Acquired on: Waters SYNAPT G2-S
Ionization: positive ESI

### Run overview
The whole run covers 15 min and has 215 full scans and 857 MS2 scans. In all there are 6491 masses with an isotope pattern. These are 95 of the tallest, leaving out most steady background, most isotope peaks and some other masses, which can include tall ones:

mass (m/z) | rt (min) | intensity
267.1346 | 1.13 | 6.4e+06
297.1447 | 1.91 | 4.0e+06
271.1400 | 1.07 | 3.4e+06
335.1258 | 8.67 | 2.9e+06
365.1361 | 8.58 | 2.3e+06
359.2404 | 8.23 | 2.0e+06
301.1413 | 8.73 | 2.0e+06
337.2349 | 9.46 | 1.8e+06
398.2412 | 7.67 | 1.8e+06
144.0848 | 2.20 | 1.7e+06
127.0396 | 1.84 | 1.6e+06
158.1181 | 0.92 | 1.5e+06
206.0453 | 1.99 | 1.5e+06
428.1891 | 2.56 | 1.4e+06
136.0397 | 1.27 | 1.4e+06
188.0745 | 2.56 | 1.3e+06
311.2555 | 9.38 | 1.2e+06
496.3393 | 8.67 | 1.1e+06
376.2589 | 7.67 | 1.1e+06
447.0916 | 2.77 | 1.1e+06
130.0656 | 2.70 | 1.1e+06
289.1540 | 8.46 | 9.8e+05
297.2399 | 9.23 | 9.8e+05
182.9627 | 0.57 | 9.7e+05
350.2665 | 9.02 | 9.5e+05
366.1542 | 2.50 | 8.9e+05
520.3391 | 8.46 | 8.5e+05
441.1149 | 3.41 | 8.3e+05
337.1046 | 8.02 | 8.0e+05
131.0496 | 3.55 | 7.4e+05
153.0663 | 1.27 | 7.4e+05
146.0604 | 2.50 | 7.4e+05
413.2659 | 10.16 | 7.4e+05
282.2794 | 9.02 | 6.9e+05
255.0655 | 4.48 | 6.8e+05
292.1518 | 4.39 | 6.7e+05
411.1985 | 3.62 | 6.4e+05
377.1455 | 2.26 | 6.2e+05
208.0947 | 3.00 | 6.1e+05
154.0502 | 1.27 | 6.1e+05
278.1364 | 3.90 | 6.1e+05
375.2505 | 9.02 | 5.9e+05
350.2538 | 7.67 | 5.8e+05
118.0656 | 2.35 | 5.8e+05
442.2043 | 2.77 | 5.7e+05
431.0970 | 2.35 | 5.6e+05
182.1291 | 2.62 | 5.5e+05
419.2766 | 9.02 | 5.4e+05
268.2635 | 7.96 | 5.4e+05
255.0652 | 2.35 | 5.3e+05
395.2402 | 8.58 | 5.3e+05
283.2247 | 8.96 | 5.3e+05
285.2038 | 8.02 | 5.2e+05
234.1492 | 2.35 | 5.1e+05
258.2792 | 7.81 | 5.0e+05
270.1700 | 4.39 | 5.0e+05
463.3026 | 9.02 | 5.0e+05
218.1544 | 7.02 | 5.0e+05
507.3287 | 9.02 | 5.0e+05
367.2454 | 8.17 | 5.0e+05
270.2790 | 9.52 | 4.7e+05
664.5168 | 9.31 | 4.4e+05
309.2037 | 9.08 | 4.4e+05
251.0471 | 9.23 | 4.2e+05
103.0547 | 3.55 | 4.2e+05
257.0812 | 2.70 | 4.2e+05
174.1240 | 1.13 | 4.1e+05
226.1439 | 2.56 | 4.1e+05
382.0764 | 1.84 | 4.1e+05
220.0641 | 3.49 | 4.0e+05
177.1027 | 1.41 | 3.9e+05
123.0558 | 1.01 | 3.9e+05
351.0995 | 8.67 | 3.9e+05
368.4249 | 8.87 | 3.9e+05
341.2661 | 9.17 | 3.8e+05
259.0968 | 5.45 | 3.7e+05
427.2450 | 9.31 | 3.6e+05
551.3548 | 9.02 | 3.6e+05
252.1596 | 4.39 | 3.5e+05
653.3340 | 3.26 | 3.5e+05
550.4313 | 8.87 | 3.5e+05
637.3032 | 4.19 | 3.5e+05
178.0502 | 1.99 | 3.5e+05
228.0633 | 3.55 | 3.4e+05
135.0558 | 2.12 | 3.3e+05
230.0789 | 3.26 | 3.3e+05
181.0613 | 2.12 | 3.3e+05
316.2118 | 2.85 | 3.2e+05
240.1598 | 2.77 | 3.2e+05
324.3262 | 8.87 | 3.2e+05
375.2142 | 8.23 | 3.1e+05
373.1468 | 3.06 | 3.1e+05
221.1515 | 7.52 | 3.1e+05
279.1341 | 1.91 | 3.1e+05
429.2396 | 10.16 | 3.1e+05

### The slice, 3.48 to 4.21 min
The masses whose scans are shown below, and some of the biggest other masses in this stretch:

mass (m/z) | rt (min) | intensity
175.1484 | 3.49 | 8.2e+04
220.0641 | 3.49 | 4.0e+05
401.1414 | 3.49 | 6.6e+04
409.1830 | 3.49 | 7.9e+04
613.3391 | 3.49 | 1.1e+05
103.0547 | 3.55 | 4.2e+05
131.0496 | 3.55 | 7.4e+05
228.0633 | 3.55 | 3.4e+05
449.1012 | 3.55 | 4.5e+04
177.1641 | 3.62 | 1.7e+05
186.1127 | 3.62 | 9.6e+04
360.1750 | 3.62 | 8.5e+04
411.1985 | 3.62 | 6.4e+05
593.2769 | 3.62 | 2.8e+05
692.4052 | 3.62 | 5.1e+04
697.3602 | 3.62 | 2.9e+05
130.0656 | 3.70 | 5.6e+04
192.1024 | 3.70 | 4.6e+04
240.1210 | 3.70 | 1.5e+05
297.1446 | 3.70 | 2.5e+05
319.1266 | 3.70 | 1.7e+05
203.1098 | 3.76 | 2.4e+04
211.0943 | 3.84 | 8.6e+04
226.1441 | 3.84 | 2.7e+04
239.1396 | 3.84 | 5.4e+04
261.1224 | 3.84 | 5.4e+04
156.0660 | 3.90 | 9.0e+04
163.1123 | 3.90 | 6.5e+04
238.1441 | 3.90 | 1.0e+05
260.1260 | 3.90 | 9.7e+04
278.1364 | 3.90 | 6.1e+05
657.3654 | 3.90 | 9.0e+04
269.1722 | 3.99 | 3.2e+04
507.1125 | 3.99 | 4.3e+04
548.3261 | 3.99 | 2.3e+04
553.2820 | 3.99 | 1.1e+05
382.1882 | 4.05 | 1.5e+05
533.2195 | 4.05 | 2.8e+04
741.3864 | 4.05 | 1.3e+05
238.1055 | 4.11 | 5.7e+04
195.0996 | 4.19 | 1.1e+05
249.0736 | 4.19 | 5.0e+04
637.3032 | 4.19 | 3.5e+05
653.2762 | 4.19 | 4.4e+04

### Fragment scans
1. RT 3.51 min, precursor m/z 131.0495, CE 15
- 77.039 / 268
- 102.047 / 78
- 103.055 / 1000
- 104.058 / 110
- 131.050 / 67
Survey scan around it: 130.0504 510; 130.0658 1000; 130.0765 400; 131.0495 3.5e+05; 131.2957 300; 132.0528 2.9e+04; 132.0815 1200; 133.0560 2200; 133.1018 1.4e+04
The ion is C9H7O+.
Peak formulas, by exact mass:
  77.039 C6H5+ (loss of C3H2O)
  103.055 C8H7+ (loss of CO)
  131.050 C9H7O+ precursor

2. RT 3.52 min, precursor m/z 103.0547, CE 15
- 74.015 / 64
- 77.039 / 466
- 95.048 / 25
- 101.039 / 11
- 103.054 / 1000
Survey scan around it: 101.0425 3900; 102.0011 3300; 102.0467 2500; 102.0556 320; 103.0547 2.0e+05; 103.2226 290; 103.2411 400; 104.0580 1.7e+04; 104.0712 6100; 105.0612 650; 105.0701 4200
Comes out with scan 1, whose fragments include this mass, so it may be a piece formed before the scan. From this scan alone: The ion is C8H7+.
Peak formulas, by exact mass:
  77.039 C6H5+ (loss of C2H2)
  103.054 C8H7+ precursor

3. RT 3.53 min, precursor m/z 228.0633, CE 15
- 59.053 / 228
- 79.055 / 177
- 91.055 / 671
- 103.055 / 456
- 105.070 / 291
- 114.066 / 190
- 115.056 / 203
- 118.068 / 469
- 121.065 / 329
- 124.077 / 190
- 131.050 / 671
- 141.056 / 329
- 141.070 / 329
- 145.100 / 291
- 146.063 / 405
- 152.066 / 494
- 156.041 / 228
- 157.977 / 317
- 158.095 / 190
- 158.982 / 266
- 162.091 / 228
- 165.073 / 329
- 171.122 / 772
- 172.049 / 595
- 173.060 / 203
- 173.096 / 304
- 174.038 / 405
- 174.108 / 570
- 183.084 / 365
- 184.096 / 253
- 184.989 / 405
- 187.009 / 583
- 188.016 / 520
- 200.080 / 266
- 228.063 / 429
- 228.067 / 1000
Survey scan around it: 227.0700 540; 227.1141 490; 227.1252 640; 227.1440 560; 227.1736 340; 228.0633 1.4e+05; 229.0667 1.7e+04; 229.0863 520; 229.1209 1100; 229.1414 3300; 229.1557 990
By mass alone: 124.077 C7H10NO+, 105.070 C8H9+, 103.055 C8H7+, 91.055 C7H7+, 79.055 C6H7+. Formula: undetermined. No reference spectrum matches.

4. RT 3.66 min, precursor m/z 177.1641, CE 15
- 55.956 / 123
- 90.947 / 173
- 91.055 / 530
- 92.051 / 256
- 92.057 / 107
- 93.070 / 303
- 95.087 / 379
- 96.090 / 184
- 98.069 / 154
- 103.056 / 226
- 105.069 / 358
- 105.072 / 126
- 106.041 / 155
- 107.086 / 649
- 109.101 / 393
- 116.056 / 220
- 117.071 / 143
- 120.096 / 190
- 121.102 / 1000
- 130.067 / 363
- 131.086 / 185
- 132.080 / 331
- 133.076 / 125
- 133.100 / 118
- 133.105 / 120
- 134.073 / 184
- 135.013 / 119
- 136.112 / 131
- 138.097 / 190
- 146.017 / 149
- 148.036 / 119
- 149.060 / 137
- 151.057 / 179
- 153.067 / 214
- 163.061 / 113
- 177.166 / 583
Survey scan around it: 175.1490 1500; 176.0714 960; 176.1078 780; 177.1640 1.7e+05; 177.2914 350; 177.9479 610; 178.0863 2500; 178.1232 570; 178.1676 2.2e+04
The ion is C13H21+. Some main peaks are unassigned, so the spectrum may be mixed.

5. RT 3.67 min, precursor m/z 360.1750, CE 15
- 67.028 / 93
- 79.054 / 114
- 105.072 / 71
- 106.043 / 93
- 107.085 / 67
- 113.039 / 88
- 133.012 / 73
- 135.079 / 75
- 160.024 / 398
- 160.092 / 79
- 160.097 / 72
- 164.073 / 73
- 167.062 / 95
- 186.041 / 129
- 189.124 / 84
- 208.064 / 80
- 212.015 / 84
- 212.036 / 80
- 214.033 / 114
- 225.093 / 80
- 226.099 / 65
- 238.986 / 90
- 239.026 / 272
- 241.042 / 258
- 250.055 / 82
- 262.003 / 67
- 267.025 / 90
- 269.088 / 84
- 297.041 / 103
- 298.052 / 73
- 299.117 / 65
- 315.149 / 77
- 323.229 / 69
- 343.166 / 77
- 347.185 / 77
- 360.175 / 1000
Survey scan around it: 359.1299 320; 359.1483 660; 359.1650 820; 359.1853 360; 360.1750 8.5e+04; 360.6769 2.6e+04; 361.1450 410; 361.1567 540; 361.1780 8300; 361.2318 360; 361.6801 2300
By mass alone: 113.039 C9H5+, 67.028 C3H3N2+. Formula: undetermined. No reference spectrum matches.

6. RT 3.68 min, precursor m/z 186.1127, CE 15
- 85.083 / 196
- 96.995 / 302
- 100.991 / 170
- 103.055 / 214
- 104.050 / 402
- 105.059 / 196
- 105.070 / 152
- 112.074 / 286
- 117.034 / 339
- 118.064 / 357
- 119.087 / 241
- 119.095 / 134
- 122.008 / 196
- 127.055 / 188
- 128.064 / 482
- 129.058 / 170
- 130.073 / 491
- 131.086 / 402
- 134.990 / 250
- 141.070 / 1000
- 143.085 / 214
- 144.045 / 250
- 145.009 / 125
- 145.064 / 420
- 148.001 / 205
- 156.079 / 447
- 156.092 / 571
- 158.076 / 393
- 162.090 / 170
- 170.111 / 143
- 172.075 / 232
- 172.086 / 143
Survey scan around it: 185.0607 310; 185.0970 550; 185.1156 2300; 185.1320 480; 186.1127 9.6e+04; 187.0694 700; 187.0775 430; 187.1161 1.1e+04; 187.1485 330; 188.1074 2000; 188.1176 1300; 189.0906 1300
Best ion formula, uncertain: C9H16NO3+. Some main peaks are unassigned, so the spectrum may be mixed.

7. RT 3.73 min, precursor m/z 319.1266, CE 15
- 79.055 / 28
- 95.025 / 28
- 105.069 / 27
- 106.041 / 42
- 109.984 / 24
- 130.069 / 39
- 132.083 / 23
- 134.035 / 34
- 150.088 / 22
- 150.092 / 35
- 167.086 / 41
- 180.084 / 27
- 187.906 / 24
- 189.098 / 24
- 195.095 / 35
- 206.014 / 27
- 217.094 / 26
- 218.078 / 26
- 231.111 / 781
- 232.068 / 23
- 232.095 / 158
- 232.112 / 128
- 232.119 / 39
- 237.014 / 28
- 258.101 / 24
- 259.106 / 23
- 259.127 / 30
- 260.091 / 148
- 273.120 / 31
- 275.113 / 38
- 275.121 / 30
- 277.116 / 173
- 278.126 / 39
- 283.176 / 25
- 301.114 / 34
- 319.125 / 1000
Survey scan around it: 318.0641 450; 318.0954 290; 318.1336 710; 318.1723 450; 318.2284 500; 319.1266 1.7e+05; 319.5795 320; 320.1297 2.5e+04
Best ion formula, uncertain: C14H20N2NaO5+. Another ion of the same compound would help confirm this.
Peak formulas, by exact mass:
  150.092 C9H12NO+
  167.086 C13H11+
  231.111 C11H16N2NaO2+ (loss of C3H4O3)
  232.095 C11H15NNaO3+ (loss of C3H5NO2)
  232.119 C10H18NO5+ (loss of C4H2NNa)
  277.116 C12H18N2NaO4+ (loss of C2H2O)
  319.125 C14H20N2NaO5+ precursor

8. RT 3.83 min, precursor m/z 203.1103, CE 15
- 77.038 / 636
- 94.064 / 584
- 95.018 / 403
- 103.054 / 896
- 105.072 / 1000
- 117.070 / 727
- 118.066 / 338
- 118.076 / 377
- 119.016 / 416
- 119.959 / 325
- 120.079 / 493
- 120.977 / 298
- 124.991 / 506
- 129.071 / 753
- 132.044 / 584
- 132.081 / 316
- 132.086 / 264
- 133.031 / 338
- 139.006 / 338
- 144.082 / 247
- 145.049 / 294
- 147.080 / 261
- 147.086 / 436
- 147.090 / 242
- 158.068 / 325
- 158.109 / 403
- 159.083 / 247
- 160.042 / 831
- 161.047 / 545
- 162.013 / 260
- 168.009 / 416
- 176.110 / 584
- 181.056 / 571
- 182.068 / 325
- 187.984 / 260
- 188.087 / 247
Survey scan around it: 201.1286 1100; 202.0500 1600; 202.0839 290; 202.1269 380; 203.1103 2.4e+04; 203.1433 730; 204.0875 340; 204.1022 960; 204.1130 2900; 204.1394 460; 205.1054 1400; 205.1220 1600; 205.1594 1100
Formula: undetermined. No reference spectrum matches.

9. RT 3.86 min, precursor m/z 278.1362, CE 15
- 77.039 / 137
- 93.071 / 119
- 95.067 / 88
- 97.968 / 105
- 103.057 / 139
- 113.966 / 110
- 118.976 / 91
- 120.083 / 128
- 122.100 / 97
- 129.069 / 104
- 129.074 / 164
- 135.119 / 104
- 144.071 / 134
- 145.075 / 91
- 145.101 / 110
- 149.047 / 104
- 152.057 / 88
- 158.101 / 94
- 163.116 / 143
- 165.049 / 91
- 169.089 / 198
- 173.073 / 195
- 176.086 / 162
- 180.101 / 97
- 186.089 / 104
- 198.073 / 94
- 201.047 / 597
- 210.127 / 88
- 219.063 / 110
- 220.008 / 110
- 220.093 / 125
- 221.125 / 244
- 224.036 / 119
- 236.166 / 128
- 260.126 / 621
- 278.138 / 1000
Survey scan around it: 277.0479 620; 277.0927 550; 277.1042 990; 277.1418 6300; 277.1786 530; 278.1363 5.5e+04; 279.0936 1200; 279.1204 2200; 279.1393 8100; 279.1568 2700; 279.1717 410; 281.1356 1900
Neutral losses: H2O to 260.126, C3H9N to 219.063. By mass alone: 93.071 C7H9+. Formula: undetermined. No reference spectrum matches.

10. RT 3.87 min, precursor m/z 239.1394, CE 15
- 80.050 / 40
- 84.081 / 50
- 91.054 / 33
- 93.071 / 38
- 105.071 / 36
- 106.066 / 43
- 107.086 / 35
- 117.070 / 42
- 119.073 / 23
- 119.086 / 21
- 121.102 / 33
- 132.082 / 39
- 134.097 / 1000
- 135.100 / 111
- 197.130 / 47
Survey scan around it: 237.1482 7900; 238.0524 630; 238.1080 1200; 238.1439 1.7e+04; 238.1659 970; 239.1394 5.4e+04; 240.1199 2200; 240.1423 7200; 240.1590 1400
Likely formula C12H18N2O3 ([M+H]+, ion C12H19N2O3+). Likely class: Carboxylic acids and derivatives.
Chance of each structure for C12H18N2O3 [M+H]+:
  CC(=O)NC(CCCCn1cccc1)C(=O)O (in silico): 0.21
  not listed: 0.79
Peak formulas, by exact mass:
  84.081 C5H10N+
  106.066 C7H8N+
  117.070 C9H9+
  134.097 C9H12N+
  197.130 C10H17N2O2+ (loss of C2H2O)

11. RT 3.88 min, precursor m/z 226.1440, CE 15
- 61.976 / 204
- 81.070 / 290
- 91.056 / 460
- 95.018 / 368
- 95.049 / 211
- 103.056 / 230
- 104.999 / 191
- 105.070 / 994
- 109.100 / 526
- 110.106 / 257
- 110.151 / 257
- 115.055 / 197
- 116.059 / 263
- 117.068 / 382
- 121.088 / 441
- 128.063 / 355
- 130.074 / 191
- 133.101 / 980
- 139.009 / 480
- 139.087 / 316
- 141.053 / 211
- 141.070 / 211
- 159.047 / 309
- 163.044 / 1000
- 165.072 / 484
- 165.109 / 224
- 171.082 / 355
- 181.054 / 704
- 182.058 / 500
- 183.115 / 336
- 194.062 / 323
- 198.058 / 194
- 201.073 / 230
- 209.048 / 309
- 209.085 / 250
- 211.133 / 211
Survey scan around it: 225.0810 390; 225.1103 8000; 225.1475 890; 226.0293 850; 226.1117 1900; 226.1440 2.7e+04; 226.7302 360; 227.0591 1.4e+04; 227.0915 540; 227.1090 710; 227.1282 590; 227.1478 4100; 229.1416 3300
Best ion formula, uncertain: C12H20NO3+. Some main peaks are unassigned, so the spectrum may be mixed.

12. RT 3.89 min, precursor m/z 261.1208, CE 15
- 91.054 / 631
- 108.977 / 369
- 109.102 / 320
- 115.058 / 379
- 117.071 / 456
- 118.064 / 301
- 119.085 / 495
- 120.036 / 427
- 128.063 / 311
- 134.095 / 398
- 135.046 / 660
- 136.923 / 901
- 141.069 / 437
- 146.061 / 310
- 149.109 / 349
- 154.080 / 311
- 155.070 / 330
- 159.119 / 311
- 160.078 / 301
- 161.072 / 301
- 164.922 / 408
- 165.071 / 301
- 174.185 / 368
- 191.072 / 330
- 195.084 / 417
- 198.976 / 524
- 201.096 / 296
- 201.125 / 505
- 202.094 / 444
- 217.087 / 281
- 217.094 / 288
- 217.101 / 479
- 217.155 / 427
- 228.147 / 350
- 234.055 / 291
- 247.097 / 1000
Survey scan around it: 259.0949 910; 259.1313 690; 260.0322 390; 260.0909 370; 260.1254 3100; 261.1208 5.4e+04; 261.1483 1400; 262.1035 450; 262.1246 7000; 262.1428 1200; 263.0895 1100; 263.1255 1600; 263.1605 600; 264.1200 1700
Comes out with scan 10, and together they fit one molecule, C12H18N2O3, as [M+H]+ there and [M+Na]+ here. The ion is then C12H18N2NaO3+.

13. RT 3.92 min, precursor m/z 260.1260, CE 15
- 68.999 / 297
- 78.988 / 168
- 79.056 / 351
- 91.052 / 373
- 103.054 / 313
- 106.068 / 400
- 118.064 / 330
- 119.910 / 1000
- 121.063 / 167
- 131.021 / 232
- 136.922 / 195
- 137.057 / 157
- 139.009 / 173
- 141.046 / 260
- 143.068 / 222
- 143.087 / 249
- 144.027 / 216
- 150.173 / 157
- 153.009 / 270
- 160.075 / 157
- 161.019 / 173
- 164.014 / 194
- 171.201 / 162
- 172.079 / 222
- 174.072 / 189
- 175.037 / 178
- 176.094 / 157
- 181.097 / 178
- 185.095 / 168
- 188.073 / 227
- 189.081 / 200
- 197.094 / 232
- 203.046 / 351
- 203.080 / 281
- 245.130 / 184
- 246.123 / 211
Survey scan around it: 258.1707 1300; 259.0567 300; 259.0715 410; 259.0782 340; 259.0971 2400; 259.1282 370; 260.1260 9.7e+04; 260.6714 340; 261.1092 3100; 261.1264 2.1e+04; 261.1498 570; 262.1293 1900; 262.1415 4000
Best ion formula, uncertain: C13H19NNaO3+. Another ion of the same compound would help confirm this. Some main peaks are unassigned, so the spectrum may be mixed.

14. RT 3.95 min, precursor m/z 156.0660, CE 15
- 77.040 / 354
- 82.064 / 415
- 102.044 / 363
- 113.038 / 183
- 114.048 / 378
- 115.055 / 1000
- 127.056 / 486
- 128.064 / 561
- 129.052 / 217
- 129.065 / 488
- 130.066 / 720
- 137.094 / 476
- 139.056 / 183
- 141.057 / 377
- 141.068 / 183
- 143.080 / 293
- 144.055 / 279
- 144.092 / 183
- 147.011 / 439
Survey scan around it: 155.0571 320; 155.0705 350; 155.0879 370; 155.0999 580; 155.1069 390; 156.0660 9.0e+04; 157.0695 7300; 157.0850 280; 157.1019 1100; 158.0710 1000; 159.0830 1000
By mass alone: 77.040 C6H5+. Formula: undetermined. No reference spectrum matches.

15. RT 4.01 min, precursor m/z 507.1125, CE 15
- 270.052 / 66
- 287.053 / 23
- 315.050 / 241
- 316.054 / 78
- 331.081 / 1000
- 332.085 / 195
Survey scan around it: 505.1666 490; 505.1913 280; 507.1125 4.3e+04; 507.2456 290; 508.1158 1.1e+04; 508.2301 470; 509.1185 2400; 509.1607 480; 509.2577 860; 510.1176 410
Likely formula C23H22O13 ([M+H]+, ion C23H23O13+). Likely class: Flavonoids.
Chance of each structure for C23H22O13 [M+H]+:
  7-GlcA tricin, COc1cc(-c2cc(=O)c3c(O)cc(OC4OC(C(=O)O)C(O)C(O)C4O)cc3o2)cc(OC)c1O: 0.13
  not listed: 0.87
Peak formulas, by exact mass:
  315.050 C16H11O7+
  331.081 C17H15O7+

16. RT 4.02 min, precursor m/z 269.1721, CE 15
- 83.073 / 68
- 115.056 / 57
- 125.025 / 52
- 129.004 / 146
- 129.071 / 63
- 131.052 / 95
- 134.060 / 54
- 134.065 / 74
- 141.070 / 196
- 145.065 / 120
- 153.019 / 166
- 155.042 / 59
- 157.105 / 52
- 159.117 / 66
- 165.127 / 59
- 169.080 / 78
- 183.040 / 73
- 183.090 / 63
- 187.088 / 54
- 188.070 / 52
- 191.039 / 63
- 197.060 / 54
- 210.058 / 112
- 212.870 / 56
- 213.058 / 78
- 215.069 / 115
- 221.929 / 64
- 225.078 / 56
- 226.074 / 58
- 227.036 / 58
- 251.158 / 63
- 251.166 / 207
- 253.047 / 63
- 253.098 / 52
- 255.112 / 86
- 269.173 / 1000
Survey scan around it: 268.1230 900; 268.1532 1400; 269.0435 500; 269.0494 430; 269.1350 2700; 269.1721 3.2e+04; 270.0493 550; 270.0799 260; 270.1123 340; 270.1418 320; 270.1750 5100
Formula: undetermined. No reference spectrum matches.

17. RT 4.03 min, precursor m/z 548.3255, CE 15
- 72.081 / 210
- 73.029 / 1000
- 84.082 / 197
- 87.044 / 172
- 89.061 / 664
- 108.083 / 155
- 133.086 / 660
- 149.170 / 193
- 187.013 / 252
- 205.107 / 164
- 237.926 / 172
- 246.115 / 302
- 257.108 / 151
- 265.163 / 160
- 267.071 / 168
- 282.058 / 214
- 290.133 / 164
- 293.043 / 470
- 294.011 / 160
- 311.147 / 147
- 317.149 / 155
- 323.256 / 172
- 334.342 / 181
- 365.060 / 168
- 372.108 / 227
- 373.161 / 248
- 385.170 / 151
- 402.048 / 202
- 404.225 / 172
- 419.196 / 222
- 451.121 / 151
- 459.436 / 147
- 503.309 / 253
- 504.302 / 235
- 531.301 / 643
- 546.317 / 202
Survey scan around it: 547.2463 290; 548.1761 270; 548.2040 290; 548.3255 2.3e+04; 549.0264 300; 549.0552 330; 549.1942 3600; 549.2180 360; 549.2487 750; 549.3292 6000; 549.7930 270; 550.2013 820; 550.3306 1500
Neutral losses: NH3 to 531.301, CH3NO to 503.309. By mass alone: 89.061 C4H9O2+, 87.044 C4H7O2+, 84.082 C5H10N+, 73.029 C3H5O2+, 72.081 C4H10N+. Formula candidates: C27H50NO8S+ 0.35; C23H50NO13+ 0.11. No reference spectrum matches.

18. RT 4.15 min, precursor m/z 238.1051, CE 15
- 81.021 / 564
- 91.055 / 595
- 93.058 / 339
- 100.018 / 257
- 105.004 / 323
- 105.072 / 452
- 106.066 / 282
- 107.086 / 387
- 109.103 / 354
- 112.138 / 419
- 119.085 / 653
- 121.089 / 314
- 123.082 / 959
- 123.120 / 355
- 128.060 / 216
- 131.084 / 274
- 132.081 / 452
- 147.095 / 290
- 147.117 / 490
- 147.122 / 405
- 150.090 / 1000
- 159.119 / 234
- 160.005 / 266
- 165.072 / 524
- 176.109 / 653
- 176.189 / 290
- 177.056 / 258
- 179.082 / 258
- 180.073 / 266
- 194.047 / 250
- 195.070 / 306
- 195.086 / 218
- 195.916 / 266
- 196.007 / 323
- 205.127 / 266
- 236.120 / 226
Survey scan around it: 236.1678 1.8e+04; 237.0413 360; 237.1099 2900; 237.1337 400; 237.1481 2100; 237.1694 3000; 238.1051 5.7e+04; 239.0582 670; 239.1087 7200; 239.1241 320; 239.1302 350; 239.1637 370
By mass alone: 109.103 C8H13+. Formula: undetermined. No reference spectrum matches.

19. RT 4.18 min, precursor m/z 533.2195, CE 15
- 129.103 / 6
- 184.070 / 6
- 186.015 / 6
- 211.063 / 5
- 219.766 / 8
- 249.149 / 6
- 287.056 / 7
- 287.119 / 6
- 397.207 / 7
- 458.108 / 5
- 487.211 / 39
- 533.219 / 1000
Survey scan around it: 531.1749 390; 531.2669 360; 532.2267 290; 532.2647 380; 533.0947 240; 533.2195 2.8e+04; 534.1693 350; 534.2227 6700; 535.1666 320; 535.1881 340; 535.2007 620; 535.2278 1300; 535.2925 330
Formula candidates: C19H37N2O15+ 0.11. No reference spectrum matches.

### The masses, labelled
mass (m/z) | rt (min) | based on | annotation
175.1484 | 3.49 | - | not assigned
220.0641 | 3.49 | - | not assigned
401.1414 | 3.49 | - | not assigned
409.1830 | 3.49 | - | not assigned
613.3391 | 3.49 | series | probably an ethoxylated polymer, one of a series with steps of C2H4O
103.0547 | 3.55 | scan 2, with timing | C8H7+, probably an in-source fragment of the molecule that gives 131.0496 (C9H7O+)
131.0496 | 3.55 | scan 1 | C9H7O+
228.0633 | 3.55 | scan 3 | not assigned
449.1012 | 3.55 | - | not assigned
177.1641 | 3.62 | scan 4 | probably C13H21+ (the spectrum may be mixed)
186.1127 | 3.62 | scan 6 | tentatively C9H16NO3+ (the spectrum may be mixed)
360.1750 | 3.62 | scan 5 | not assigned
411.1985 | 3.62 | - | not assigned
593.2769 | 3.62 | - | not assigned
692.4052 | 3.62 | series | probably an ethoxylated polymer, one of a series with steps of C2H4O
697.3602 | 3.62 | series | probably an ethoxylated polymer, one of a series with steps of C2H4O
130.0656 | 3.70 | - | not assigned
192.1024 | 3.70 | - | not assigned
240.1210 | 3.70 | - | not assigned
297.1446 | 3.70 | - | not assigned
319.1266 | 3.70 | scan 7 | tentatively C14H20N2NaO5+
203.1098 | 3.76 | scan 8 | not assigned
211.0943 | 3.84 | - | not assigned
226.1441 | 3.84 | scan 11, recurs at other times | tentatively C12H20NO3+ (the spectrum may be mixed) (perhaps background, or a peak's tail)
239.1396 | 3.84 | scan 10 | probably C12H18N2O3 [M+H]+
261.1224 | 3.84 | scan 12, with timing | probably [M+Na]+ of the molecule that gives 239.1396 (C12H18N2O3)
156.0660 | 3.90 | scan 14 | not assigned
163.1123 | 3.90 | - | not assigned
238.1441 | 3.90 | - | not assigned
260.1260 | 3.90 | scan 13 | tentatively C13H19NNaO3+ (the spectrum may be mixed)
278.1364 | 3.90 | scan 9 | not assigned
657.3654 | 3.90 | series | probably an ethoxylated polymer, one of a series with steps of C2H4O
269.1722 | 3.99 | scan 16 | not assigned
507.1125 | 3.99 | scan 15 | probably C23H22O13 [M+H]+
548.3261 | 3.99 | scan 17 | not assigned
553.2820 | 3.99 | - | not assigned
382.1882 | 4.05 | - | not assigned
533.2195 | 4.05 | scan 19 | not assigned
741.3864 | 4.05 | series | probably an ethoxylated polymer, one of a series with steps of C2H4O
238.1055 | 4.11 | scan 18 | not assigned
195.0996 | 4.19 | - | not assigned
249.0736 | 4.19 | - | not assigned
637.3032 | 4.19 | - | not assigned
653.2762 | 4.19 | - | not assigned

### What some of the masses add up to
- At 3.84 min, 2 masses probably come from one molecule, C12H18N2O3: 239.1396 [M+H]+ and 261.1224 [M+Na]+.